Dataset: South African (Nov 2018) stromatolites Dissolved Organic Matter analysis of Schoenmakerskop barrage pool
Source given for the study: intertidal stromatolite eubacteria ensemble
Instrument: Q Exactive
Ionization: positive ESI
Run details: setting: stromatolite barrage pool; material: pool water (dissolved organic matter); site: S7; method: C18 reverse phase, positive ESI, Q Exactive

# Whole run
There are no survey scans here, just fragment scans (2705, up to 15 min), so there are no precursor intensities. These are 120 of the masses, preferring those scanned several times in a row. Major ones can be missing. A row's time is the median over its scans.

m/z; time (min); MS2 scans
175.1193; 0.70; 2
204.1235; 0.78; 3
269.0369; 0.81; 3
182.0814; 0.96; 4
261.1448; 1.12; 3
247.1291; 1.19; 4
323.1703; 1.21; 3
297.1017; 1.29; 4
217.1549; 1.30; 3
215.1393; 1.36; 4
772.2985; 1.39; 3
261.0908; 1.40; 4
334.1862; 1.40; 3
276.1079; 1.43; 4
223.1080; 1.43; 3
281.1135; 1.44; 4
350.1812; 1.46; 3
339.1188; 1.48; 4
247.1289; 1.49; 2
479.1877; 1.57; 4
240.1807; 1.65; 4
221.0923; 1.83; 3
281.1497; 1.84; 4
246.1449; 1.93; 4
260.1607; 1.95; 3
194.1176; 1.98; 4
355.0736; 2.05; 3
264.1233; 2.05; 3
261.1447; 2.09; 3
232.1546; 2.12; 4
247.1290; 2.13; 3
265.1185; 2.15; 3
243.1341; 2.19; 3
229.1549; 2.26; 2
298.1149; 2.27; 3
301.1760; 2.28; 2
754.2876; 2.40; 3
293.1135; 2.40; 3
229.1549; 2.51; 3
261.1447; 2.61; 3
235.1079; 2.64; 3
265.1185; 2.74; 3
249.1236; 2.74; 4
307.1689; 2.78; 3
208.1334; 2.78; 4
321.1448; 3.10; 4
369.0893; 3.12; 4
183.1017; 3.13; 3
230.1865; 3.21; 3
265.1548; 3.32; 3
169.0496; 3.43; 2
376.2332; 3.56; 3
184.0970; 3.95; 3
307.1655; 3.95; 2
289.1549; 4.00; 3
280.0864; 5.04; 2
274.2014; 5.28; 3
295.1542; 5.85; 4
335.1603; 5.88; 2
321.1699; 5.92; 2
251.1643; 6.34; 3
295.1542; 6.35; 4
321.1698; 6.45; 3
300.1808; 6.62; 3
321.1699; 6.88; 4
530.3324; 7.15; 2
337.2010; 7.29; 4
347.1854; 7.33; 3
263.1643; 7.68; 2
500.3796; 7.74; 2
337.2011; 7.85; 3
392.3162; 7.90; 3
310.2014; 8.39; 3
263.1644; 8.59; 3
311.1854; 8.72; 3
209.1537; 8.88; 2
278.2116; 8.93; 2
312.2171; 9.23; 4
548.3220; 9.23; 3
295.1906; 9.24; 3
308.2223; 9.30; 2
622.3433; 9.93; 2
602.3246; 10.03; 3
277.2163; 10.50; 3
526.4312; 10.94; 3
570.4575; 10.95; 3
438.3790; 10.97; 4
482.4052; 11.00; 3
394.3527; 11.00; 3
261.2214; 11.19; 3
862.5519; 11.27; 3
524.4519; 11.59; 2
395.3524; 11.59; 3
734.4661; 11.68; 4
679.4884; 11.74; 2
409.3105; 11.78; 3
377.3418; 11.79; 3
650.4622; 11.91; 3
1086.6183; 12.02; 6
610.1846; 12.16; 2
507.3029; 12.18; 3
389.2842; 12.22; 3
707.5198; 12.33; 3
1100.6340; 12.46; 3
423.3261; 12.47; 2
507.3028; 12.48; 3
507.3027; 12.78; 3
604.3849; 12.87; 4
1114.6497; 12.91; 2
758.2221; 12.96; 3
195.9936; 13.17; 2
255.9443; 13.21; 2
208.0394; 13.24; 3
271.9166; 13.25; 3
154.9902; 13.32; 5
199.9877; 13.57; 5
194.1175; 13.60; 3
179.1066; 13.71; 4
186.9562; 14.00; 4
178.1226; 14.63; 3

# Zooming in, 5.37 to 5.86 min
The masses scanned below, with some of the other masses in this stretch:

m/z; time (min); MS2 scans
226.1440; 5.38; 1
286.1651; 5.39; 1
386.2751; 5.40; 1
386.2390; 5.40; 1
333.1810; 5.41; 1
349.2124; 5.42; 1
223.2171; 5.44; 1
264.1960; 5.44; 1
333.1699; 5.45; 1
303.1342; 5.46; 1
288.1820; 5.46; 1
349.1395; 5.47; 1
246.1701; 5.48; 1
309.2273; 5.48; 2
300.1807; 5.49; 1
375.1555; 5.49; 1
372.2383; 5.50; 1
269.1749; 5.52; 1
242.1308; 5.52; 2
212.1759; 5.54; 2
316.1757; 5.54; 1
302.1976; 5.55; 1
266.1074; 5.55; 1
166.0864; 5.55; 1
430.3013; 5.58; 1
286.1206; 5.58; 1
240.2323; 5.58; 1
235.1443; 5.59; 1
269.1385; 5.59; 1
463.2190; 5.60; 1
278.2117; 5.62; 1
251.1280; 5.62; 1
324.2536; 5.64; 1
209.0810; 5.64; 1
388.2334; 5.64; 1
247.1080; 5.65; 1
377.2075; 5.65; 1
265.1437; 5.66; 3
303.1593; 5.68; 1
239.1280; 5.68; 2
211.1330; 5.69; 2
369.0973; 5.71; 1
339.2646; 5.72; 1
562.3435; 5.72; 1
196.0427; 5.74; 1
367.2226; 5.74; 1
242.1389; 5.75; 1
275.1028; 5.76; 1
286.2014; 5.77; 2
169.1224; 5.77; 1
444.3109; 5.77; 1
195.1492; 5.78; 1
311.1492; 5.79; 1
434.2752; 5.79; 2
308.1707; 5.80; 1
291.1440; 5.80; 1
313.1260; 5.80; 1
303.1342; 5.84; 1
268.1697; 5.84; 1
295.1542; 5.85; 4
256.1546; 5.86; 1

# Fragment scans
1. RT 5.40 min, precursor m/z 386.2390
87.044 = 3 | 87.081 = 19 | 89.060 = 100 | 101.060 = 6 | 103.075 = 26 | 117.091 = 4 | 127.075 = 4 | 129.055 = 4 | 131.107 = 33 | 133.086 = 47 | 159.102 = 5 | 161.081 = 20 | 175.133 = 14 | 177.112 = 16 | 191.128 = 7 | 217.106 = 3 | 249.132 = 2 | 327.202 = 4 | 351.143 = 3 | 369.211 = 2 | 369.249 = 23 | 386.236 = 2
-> Ion formula probably C16H36NO9+. This spectrum alone may not be enough to confirm it. Confidence 0.61.
Possible structures for C16H32O9 [M+NH4]+ (probability): COCCOCCOCCOCCOCCOCCOCCOC=O: 23%; none of these: 77%
Assigned peaks: 386.236: precursor; 327.202: C14H31O8+ (C2H5NO lost); 191.128: C9H19O4+; 177.112: C8H17O4+; 175.133: C9H19O3+; 161.081: C7H13O4+; 159.102: C8H15O3+; 131.107: C7H15O2+; 129.055: C6H9O3+; 103.075: C5H11O2+; 101.060: C5H9O2+; 89.060: C4H9O2+; 87.081: C5H11O+

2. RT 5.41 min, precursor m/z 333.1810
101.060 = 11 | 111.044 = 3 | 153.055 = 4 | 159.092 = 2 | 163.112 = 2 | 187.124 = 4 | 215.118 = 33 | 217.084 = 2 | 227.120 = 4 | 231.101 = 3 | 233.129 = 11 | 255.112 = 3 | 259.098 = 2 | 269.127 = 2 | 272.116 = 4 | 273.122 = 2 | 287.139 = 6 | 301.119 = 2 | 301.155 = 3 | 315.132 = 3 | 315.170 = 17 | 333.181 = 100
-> C18H25N2O4+ fits the precursor's mass; [M+H]+ of C18H24N2O4. Structure not assigned.
Assigned peaks: 333.181: precursor; 315.170: C18H23N2O3+ (H2O lost); 301.155: C17H21N2O3+ (CH4O lost); 287.139: C16H19N2O3+ (C2H6O lost); 272.116: C15H16N2O3+•; 255.112: C15H15N2O2+; 233.129: C13H17N2O2+; 215.118: C13H15N2O+; 187.124: C12H15N2+; 163.112: C11H15O+; 159.092: C10H11N2+; 153.055: C8H9O3+; 111.044: C6H7O2+; 101.060: C5H9O2+

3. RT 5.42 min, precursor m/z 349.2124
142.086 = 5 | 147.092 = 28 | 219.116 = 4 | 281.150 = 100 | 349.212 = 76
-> Ion formula C19H29N2O4+; adduct and structure open. Confidence 0.99.
Assigned peaks: 349.212: precursor; 281.150: C14H21N2O4+ (C5H8 lost); 147.092: C9H11N2+; 142.086: C7H12NO2+

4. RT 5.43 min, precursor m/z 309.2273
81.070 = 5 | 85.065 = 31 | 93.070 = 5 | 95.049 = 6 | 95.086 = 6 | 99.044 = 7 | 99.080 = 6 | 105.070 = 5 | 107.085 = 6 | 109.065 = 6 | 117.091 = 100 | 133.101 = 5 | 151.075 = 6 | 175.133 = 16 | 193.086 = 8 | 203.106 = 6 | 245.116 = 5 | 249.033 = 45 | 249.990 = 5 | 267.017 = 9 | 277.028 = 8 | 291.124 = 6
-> [M+H]+ of C15H32O6; a weak lead is PPG (5), CC(O)COC(C)COC(C)COC(C)COC(C)CO or something close to it. Confidence 0.52.
Assigned peaks: 175.133: C9H19O3+; 151.075: C9H11O2+; 117.091: C6H13O2+; 109.065: C7H9O+; 107.085: C8H11+; 105.070: C8H9+; 99.080: C6H11O+; 99.044: C5H7O2+; 95.086: C7H11+; 95.049: C6H7O+; 93.070: C7H9+; 85.065: C5H9O+; 81.070: C6H9+

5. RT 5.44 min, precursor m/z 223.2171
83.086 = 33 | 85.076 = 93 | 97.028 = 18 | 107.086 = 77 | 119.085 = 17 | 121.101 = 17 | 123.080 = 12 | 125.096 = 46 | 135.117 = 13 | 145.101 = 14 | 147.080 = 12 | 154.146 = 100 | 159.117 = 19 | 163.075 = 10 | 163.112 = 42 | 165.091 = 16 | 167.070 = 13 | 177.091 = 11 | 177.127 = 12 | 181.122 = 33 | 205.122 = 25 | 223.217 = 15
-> Ion formula C14H27N2+; adduct and structure open. Confidence 0.97.
Assigned peaks: 223.217: precursor; 135.117: C10H15+ (C4H12N2 lost); 119.085: C9H11+; 107.086: C8H11+; 85.076: C4H9N2+; 83.086: C6H11+

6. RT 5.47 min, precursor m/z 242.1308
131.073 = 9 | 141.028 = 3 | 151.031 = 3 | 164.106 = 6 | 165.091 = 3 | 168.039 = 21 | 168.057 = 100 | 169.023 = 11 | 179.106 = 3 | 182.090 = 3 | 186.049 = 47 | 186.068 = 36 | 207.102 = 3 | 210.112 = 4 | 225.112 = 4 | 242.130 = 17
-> Tentatively threo-Dihydrobupropion, CC(NC(C)(C)C)C(O)c1cccc(Cl)c1 (C13H20ClNO, [M+H]+). Confidence 0.67.
Possible structures for C13H20ClNO [M+H]+ (probability): threo-Dihydrobupropion, CC(NC(C)(C)C)C(O)c1cccc(Cl)c1: 67%; none of these: 33%
Assigned peaks: 242.130: precursor; 186.068: C9H13ClNO+ (C4H8 lost); 168.057: C9H11ClN+ (C4H10O lost); 164.106: C10H14NO+ (C3H7Cl lost)

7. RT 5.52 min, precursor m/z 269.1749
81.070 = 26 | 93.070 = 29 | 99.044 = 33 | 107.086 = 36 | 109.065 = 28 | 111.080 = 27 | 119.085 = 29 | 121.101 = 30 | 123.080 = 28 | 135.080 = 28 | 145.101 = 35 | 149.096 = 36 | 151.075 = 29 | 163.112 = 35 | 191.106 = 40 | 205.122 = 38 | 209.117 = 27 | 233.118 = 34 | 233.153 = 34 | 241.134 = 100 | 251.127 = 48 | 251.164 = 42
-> Likely formula C15H24O4 ([M+H]+, ion C15H25O4+). Confidence 0.84.
Assigned peaks: 251.164: C15H23O3+ (H2O lost); 233.153: C15H21O2+ (2 H2O lost); 209.117: C12H17O3+ (C3H8O lost); 205.122: C13H17O2+; 191.106: C12H15O2+; 163.112: C11H15O+; 151.075: C9H11O2+; 149.096: C10H13O+; 135.080: C9H11O+; 119.085: C9H11+; 111.080: C7H11O+; 109.065: C7H9O+; 107.086: C8H11+; 99.044: C5H7O2+; 93.070: C7H9+; 81.070: C6H9+

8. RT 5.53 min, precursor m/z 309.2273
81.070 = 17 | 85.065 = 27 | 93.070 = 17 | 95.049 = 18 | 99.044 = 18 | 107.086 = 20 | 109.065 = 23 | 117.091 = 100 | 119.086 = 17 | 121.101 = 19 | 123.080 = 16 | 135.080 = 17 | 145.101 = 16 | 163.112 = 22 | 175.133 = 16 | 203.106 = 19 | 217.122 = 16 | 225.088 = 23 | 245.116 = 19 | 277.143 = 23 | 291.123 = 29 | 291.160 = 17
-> Likely formula C15H32O6 ([M+H]+, ion C15H33O6+). Confidence 0.95.
Assigned peaks: 175.133: C9H19O3+; 163.112: C11H15O+; 135.080: C9H11O+; 119.086: C9H11+; 117.091: C6H13O2+; 109.065: C7H9O+; 107.086: C8H11+; 99.044: C5H7O2+; 95.049: C6H7O+; 93.070: C7H9+; 85.065: C5H9O+; 81.070: C6H9+

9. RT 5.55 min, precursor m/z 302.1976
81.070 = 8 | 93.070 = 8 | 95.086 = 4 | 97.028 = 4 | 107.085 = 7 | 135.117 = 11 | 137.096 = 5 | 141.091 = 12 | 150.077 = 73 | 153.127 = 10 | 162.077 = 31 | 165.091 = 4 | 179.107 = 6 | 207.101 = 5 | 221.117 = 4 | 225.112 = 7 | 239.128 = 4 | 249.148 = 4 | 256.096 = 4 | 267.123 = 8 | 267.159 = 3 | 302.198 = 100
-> By mass alone: 162.077 C7H8N5+, 153.127 C10H17O+, 150.077 C6H8N5+, 141.091 C8H13O2+, 137.096 C9H13O+, 135.117 C10H15+, 107.085 C8H11+, 97.028 C5H5O2+, 95.086 C7H11+, 93.070 C7H9+, 81.070 C6H9+.

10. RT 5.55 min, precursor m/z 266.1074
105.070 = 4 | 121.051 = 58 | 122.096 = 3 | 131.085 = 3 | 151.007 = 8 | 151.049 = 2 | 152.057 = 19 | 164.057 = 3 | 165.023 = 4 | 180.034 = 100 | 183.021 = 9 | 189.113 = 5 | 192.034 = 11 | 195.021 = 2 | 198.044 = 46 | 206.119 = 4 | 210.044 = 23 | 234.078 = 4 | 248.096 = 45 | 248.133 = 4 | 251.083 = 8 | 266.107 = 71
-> Likely formula C11H15N5OS ([M+H]+, ion C11H16N5OS+). Confidence 0.94. Class: Imidazopyrimidines.
Possible structures for C11H15N5OS [M+H]+ (probability): CC(C)=CCNc1nc(S(C)=O)nc2nc[nH]c12 (in silico): 21%; none of these: 79%
Assigned peaks: 266.107: precursor; 248.096: C11H14N5S+ (H2O lost); 210.044: C7H8N5OS+ (C4H8 lost); 198.044: C6H8N5OS+ (C5H8 lost); 192.034: C7H6N5S+ (C4H10O lost); 189.113: C10H13N4+ (CH3NOS lost); 180.034: C6H6N5S+ (C5H10O lost); 165.023: C6H5N4S+; 152.057: C5H6N5O+; 151.007: C5H3N4S+; 121.051: C5H5N4+

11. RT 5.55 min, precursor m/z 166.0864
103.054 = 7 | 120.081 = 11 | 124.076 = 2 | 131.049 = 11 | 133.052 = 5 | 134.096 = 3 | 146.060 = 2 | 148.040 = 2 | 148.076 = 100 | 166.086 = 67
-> Likely formula C9H11NO2 ([M+H]+, ion C9H12NO2+). Confidence 0.90.
Assigned peaks: 166.086: precursor; 148.076: C9H10NO+ (H2O lost); 131.049: C9H7O+ (H2O + NH3 lost); 120.081: C8H10N+ (CH2O2 lost); 103.054: C8H7+ (CH5NO2 lost)

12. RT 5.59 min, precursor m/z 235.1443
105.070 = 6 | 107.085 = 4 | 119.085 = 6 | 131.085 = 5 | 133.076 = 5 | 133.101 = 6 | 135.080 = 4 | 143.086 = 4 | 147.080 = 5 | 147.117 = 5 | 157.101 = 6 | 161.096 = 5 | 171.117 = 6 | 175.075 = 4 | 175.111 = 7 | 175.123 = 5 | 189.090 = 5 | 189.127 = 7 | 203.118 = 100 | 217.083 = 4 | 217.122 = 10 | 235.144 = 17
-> Likely formula C13H18N2O2 ([M+H]+, ion C13H19N2O2+). Confidence 0.76.
Assigned peaks: 235.144: precursor; 203.118: C12H15N2O+ (CH4O lost); 189.090: C12H13O2+ (CH6N2 lost); 175.123: C11H15N2+ (C2H4O2 lost); 175.111: C12H15O+ (CH4N2O lost); 175.075: C11H11O2+ (C2H8N2 lost); 161.096: C11H13O+ (C2H6N2O lost); 157.101: C12H13+ (CH6N2O2 lost); 147.117: C11H15+ (C2H4N2O2 lost); 147.080: C10H11O+ (C3H8N2O lost); 135.080: C9H11O+; 133.076: C8H9N2+; 131.085: C10H11+; 119.085: C9H11+; 107.085: C8H11+; 105.070: C8H9+

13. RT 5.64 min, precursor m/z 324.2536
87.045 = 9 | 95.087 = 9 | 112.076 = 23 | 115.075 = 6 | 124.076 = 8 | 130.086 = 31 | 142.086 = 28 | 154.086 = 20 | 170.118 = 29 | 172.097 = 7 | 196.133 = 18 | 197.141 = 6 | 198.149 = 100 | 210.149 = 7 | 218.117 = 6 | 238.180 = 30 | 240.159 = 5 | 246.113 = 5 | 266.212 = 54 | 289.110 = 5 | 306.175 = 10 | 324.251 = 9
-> Ion formula C19H34NO3+; adduct and structure open. Confidence 0.99.
Assigned peaks: 324.251: precursor; 266.212: C16H28NO2+ (C3H6O lost); 240.159: C13H22NO3+ (C6H12 lost); 238.180: C14H24NO2+ (C5H10O lost); 210.149: C12H20NO2+; 198.149: C11H20NO2+; 196.133: C11H18NO2+; 172.097: C8H14NO3+; 170.118: C9H16NO2+; 154.086: C8H12NO2+; 142.086: C7H12NO2+; 130.086: C6H12NO2+; 124.076: C7H10NO+; 115.075: C6H11O2+; 112.076: C6H10NO+

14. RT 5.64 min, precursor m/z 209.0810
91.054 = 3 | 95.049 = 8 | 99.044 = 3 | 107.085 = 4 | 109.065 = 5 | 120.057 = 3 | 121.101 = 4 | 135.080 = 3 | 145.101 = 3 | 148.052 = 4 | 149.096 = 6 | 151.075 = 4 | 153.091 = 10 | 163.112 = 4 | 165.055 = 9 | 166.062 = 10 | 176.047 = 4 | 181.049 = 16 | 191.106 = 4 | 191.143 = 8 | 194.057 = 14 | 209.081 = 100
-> Ion formula C11H13O4+; adduct and structure open. Confidence 1.00.
Assigned peaks: 209.081: precursor; 194.057: C10H10O4+•; 181.049: C9H9O4+ (C2H4 lost); 176.047: C10H8O3+•; 166.062: C9H10O3+•; 165.055: C9H9O3+ (C2H4O lost); 153.091: C9H13O2+ (C2O2 lost); 151.075: C9H11O2+ (C2H2O2 lost); 148.052: C9H8O2+•; 135.080: C9H11O+ (C2H2O3 lost); 120.057: C8H8O+•; 109.065: C7H9O+; 107.085: C8H11+; 99.044: C5H7O2+; 95.049: C6H7O+; 91.054: C7H7+

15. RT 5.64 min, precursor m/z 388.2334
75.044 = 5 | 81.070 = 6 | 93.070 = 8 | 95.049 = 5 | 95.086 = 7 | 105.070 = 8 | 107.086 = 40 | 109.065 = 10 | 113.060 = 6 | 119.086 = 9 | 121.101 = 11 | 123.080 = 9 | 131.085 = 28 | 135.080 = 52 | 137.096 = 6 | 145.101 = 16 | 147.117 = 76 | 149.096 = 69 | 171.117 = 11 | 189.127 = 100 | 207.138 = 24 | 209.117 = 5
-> Likely formula C19H30O7 ([M+NH4]+, ion C19H34NO7+). Confidence 0.98.
Assigned peaks: 209.117: C12H17O3+; 207.138: C13H19O2+; 189.127: C13H17O+; 171.117: C13H15+; 149.096: C10H13O+; 147.117: C11H15+; 137.096: C9H13O+; 135.080: C9H11O+; 131.085: C10H11+; 119.086: C9H11+; 113.060: C6H9O2+; 109.065: C7H9O+; 107.086: C8H11+; 105.070: C8H9+; 95.086: C7H11+; 95.049: C6H7O+; 93.070: C7H9+; 81.070: C6H9+; 75.044: C3H7O2+

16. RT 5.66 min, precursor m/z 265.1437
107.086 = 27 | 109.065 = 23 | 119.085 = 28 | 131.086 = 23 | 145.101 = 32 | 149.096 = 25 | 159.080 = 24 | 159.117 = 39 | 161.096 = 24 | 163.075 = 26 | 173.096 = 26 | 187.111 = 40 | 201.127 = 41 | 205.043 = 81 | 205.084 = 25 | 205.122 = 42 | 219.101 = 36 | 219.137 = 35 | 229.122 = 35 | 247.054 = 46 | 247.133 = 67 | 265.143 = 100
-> Ion formula C15H21O4+; adduct and structure open. Confidence 1.00.
Assigned peaks: 265.143: precursor; 247.133: C15H19O3+ (H2O lost); 229.122: C15H17O2+ (2 H2O lost); 219.137: C14H19O2+ (CH2O2 lost); 219.101: C13H15O3+ (C2H6O lost); 205.122: C13H17O2+ (C2H4O2 lost); 201.127: C14H17O+ (CH2O2 + H2O lost); 187.111: C13H15O+ (C2H6O3 lost); 173.096: C12H13O+ (C3H8O3 lost); 163.075: C10H11O2+; 161.096: C11H13O+; 159.117: C12H15+; 159.080: C11H11O+; 149.096: C10H13O+; 131.086: C10H11+; 119.085: C9H11+; 109.065: C7H9O+; 107.086: C8H11+

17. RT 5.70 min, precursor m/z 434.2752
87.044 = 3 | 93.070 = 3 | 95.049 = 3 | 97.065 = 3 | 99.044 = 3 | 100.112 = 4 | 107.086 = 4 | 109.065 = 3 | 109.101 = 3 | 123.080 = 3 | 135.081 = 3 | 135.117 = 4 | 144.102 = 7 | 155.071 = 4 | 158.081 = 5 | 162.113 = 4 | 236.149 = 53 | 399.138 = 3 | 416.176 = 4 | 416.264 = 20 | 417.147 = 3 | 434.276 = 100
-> Best formula C21H39NO8 as [M+H]+; not identified further.
Assigned peaks: 434.276: precursor; 416.264: C21H38NO7+ (H2O lost); 236.149: C10H22NO5+; 162.113: C7H16NO3+; 158.081: C7H12NO3+; 155.071: C8H11O3+; 144.102: C7H14NO2+; 135.117: C10H15+; 135.081: C9H11O+; 109.101: C8H13+; 109.065: C7H9O+; 107.086: C8H11+; 100.112: C6H14N+; 99.044: C5H7O2+; 97.065: C6H9O+; 95.049: C6H7O+; 93.070: C7H9+; 87.044: C4H7O2+

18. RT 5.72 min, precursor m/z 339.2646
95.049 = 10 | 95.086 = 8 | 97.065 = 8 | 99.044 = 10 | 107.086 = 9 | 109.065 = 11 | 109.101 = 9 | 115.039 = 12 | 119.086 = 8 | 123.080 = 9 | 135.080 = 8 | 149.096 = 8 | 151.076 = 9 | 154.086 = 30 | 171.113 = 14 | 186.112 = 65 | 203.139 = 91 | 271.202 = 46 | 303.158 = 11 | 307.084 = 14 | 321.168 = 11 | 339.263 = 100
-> Formula candidates: C19H35N2O3+ 0.48. Neutral losses: C5H8 to 271.202. By mass alone: 171.113 C8H15N2O2+, 154.086 C8H12NO2+, 151.076 C9H11O2+, 149.096 C10H13O+, 135.080 C9H11O+, 119.086 C9H11+, 115.039 C5H7O3+, 109.101 C8H13+, 109.065 C7H9O+, 107.086 C8H11+, 99.044 C5H7O2+, 97.065 C6H9O+, 95.086 C7H11+, 95.049 C6H7O+.

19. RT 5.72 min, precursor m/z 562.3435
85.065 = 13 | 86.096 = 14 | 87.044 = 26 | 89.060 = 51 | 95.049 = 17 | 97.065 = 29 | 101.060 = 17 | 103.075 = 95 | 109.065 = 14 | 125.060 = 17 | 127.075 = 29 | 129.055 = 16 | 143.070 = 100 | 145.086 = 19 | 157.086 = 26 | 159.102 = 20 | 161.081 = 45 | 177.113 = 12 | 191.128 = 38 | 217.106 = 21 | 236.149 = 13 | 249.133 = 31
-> Ion formula probably C24H52NO13+. This spectrum alone may not be enough to confirm it. Confidence 0.52.
Possible structures for C24H48O13 [M+NH4]+ (probability): COCCOCCOCCOCCOCCOCCOCCOCCOCCOCCOCCC(=O)O: 7%; COCCOCCOCCOCCOCCOCCOCCOCCOCCOCCOCC(=O)OC: 7%; COCCOCCOCCOCCOCCOCCOCCOCCOCCOCCOCCOC=O (in silico): 6%; none of these: 80%
Assigned peaks: 249.133: C11H21O6+; 236.149: C10H22NO5+; 217.106: C10H17O5+; 191.128: C9H19O4+; 177.113: C8H17O4+; 161.081: C7H13O4+; 159.102: C8H15O3+; 157.086: C8H13O3+; 143.070: C7H11O3+; 129.055: C6H9O3+; 127.075: C7H11O2+; 125.060: C7H9O2+; 109.065: C7H9O+; 103.075: C5H11O2+; 101.060: C5H9O2+; 97.065: C6H9O+; 95.049: C6H7O+; 89.060: C4H9O2+; 87.044: C4H7O2+; 85.065: C5H9O+

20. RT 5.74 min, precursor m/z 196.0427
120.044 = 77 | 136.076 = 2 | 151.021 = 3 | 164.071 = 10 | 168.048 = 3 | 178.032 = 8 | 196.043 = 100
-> Ion formula C9H10NO2S+; adduct and structure open. Confidence 0.99.
Assigned peaks: 196.043: precursor; 178.032: C9H8NOS+ (H2O lost); 164.071: C9H10NO2+ (S lost); 151.021: C8H7OS+ (CH3NO lost); 120.044: C7H6NO+ (C2H4OS lost)

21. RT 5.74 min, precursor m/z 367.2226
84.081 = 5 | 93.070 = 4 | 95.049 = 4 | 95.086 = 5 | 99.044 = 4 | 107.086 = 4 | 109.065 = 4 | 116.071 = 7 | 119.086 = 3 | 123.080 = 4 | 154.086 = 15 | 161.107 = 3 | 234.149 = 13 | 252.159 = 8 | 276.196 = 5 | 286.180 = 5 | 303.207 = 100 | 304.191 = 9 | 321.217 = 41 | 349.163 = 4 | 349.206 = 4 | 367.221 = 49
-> Ion formula C19H31N2O5+; adduct and structure open. Confidence 0.96.
Assigned peaks: 367.221: precursor; 321.217: C18H29N2O3+ (CH2O2 lost); 304.191: C18H26NO3+ (CH5NO2 lost); 303.207: C18H27N2O2+ (CH2O2 + H2O lost); 286.180: C18H24NO2+; 276.196: C17H26NO2+ (C2H5NO3 lost); 252.159: C14H22NO3+; 234.149: C14H20NO2+; 154.086: C8H12NO2+; 116.071: C5H10NO2+; 109.065: C7H9O+; 107.086: C8H11+; 95.086: C7H11+; 95.049: C6H7O+; 84.081: C5H10N+

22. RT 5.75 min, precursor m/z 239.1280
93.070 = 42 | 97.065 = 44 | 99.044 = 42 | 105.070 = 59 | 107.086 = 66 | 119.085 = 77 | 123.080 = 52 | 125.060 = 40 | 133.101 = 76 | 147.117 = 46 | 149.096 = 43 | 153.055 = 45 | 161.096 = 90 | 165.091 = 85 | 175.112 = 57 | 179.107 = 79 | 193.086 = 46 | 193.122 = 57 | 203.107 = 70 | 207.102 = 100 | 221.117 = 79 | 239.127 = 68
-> Likely formula C13H18O4 ([M+H]+, ion C13H19O4+). Confidence 0.84.
Assigned peaks: 239.127: precursor; 221.117: C13H17O3+ (H2O lost); 207.102: C12H15O3+ (CH4O lost); 203.107: C13H15O2+ (2 H2O lost); 193.122: C12H17O2+ (CH2O2 lost); 193.086: C11H13O3+ (C2H6O lost); 179.107: C11H15O2+ (C2H4O2 lost); 175.112: C12H15O+ (CH2O2 + H2O lost); 165.091: C10H13O2+ (C3H6O2 lost); 161.096: C11H13O+ (C2H6O3 lost); 153.055: C8H9O3+ (C5H10O lost); 149.096: C10H13O+ (C3H6O3 lost); 147.117: C11H15+ (C2H4O4 lost); 125.060: C7H9O2+; 119.085: C9H11+; 107.086: C8H11+; 105.070: C8H9+; 99.044: C5H7O2+; 97.065: C6H9O+; 93.070: C7H9+

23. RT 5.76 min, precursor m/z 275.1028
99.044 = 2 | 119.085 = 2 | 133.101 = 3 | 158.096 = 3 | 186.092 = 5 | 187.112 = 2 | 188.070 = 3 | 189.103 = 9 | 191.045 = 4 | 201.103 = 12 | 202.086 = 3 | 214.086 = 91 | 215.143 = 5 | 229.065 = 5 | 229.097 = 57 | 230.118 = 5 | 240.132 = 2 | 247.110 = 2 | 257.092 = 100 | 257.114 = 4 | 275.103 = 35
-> Likely formula C14H14N2O4 ([M+H]+, ion C14H15N2O4+). Confidence 0.77.
Assigned peaks: 275.103: precursor; 257.092: C14H13N2O3+ (H2O lost); 229.097: C13H13N2O2+ (CH2O2 lost); 214.086: C13H12NO2+ (CH3NO2 lost); 201.103: C12H13N2O+ (C2H2O3 lost); 189.103: C11H13N2O+ (C3H2O3 lost); 186.092: C12H12NO+ (C2H3NO3 lost)

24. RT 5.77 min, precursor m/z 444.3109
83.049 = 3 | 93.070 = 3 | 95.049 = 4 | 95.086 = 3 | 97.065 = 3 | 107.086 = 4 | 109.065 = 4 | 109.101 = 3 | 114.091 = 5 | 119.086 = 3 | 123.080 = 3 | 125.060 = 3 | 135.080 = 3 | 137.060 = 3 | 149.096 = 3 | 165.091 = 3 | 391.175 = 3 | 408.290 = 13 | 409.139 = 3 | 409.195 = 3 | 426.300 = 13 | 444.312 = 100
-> Ion formula C27H42NO4+; adduct and structure open. Confidence 1.00. Class: Steroids and steroid derivatives.
Assigned peaks: 444.312: precursor; 426.300: C27H40NO3+ (H2O lost); 408.290: C27H38NO2+ (2 H2O lost); 165.091: C10H13O2+; 149.096: C10H13O+; 137.060: C8H9O2+; 135.080: C9H11O+; 125.060: C7H9O2+; 119.086: C9H11+; 114.091: C6H12NO+; 109.101: C8H13+; 109.065: C7H9O+; 107.086: C8H11+; 97.065: C6H9O+; 95.086: C7H11+; 95.049: C6H7O+; 93.070: C7H9+; 83.049: C5H7O+

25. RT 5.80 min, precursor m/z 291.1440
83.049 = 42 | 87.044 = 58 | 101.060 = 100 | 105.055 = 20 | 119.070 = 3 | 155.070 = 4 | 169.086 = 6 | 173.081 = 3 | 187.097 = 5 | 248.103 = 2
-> Likely formula C13H22O7 ([M+H]+, ion C13H23O7+). Confidence 0.99.
Assigned peaks: 187.097: C9H15O4+; 169.086: C9H13O3+; 105.055: C4H9O3+; 101.060: C5H9O2+; 87.044: C4H7O2+; 83.049: C5H7O+

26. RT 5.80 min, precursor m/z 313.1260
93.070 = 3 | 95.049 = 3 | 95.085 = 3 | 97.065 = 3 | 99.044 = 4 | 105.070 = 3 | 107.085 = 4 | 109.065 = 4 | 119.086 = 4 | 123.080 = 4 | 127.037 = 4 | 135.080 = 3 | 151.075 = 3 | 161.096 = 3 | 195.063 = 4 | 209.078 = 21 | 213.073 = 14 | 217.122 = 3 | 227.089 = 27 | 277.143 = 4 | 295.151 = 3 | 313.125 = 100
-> Appears at about the same time as scan 25, and the two masses fit one molecule, C13H22O7, as [M+H]+ there and [M+Na]+ here. So this ion is probably C13H22NaO7+.
Assigned peaks: 313.125: precursor; 227.089: C9H16NaO5+ (C4H6O2 lost); 213.073: C8H14NaO5+; 209.078: C9H14NaO4+; 195.063: C8H12NaO4+; 161.096: C11H13O+; 151.075: C9H11O2+; 135.080: C9H11O+; 127.037: C4H8NaO3+; 119.086: C9H11+; 109.065: C7H9O+; 107.085: C8H11+; 105.070: C8H9+; 99.044: C5H7O2+; 97.065: C6H9O+; 95.085: C7H11+; 95.049: C6H7O+; 93.070: C7H9+

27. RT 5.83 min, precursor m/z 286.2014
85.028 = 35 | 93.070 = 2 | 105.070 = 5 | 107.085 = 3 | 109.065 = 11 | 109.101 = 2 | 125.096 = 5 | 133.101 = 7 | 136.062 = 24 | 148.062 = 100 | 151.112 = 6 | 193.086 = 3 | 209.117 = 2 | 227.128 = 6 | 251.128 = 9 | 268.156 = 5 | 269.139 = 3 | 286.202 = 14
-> Ion formula probably C15H28NO4+.

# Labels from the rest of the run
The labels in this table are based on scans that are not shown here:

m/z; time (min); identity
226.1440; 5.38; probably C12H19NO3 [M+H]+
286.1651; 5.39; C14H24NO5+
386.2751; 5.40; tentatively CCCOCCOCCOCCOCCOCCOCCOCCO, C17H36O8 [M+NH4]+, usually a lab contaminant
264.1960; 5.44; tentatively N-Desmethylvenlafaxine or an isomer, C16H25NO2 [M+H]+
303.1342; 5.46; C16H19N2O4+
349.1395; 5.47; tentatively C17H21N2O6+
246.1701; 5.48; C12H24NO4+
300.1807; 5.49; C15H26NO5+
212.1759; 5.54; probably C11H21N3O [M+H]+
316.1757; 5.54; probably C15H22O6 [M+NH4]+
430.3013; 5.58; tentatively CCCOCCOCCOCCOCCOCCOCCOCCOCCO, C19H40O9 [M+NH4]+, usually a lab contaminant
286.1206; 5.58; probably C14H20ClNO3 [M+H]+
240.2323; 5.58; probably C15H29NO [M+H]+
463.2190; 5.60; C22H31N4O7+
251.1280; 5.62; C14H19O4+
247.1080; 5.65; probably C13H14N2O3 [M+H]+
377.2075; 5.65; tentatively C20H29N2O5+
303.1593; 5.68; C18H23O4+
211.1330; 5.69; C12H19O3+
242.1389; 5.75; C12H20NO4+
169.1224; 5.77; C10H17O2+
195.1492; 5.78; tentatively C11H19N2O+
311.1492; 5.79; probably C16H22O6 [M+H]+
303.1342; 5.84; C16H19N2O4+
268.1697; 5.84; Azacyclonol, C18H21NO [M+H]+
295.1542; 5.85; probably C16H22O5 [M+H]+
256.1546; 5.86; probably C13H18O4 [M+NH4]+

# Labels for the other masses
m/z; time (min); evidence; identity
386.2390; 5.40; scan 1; tentatively C16H36NO9+
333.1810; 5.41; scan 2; probably C18H24N2O4 [M+H]+
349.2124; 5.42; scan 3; C19H29N2O4+
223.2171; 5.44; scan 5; C14H27N2+
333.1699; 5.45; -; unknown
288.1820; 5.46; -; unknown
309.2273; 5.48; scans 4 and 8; tentatively PPG (5) or an isomer, C15H32O6 [M+H]+, usually a lab contaminant
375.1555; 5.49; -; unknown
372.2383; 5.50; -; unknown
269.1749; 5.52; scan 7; probably C15H24O4 [M+H]+
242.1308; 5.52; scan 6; tentatively threo-Dihydrobupropion, C13H20ClNO [M+H]+
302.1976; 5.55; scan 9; unknown
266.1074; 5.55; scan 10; probably C11H15N5OS [M+H]+
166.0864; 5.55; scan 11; probably C9H11NO2 [M+H]+
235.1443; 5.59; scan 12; probably C13H18N2O2 [M+H]+
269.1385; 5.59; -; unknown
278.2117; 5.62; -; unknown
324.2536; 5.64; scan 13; C19H34NO3+
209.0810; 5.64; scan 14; C11H13O4+
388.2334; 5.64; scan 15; probably C19H30O7 [M+NH4]+
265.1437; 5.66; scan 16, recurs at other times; C15H21O4+ (perhaps background, or a peak's tail)
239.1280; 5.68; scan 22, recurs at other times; probably C13H18O4 [M+H]+ (perhaps background, or a peak's tail)
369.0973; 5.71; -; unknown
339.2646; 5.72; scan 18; unknown
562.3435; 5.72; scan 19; tentatively C24H52NO13+
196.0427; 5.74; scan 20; C9H10NO2S+
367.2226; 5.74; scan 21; C19H31N2O5+
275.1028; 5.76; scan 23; probably C14H14N2O4 [M+H]+
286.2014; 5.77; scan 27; tentatively C15H28NO4+
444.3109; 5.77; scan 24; C27H42NO4+
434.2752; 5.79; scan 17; probably C21H39NO8 [M+H]+
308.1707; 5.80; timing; probably [M+NH4]+ of the molecule that gives 291.1440 (C13H22O7)
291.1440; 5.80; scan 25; probably C13H22O7 [M+H]+
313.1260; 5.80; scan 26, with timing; probably [M+Na]+ of the molecule that gives 291.1440 (C13H22O7)

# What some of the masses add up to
- At 5.80 min, 3 masses probably come from one molecule, C13H22O7: 291.1440 [M+H]+, 313.1260 [M+Na]+ and 308.1707 [M+NH4]+.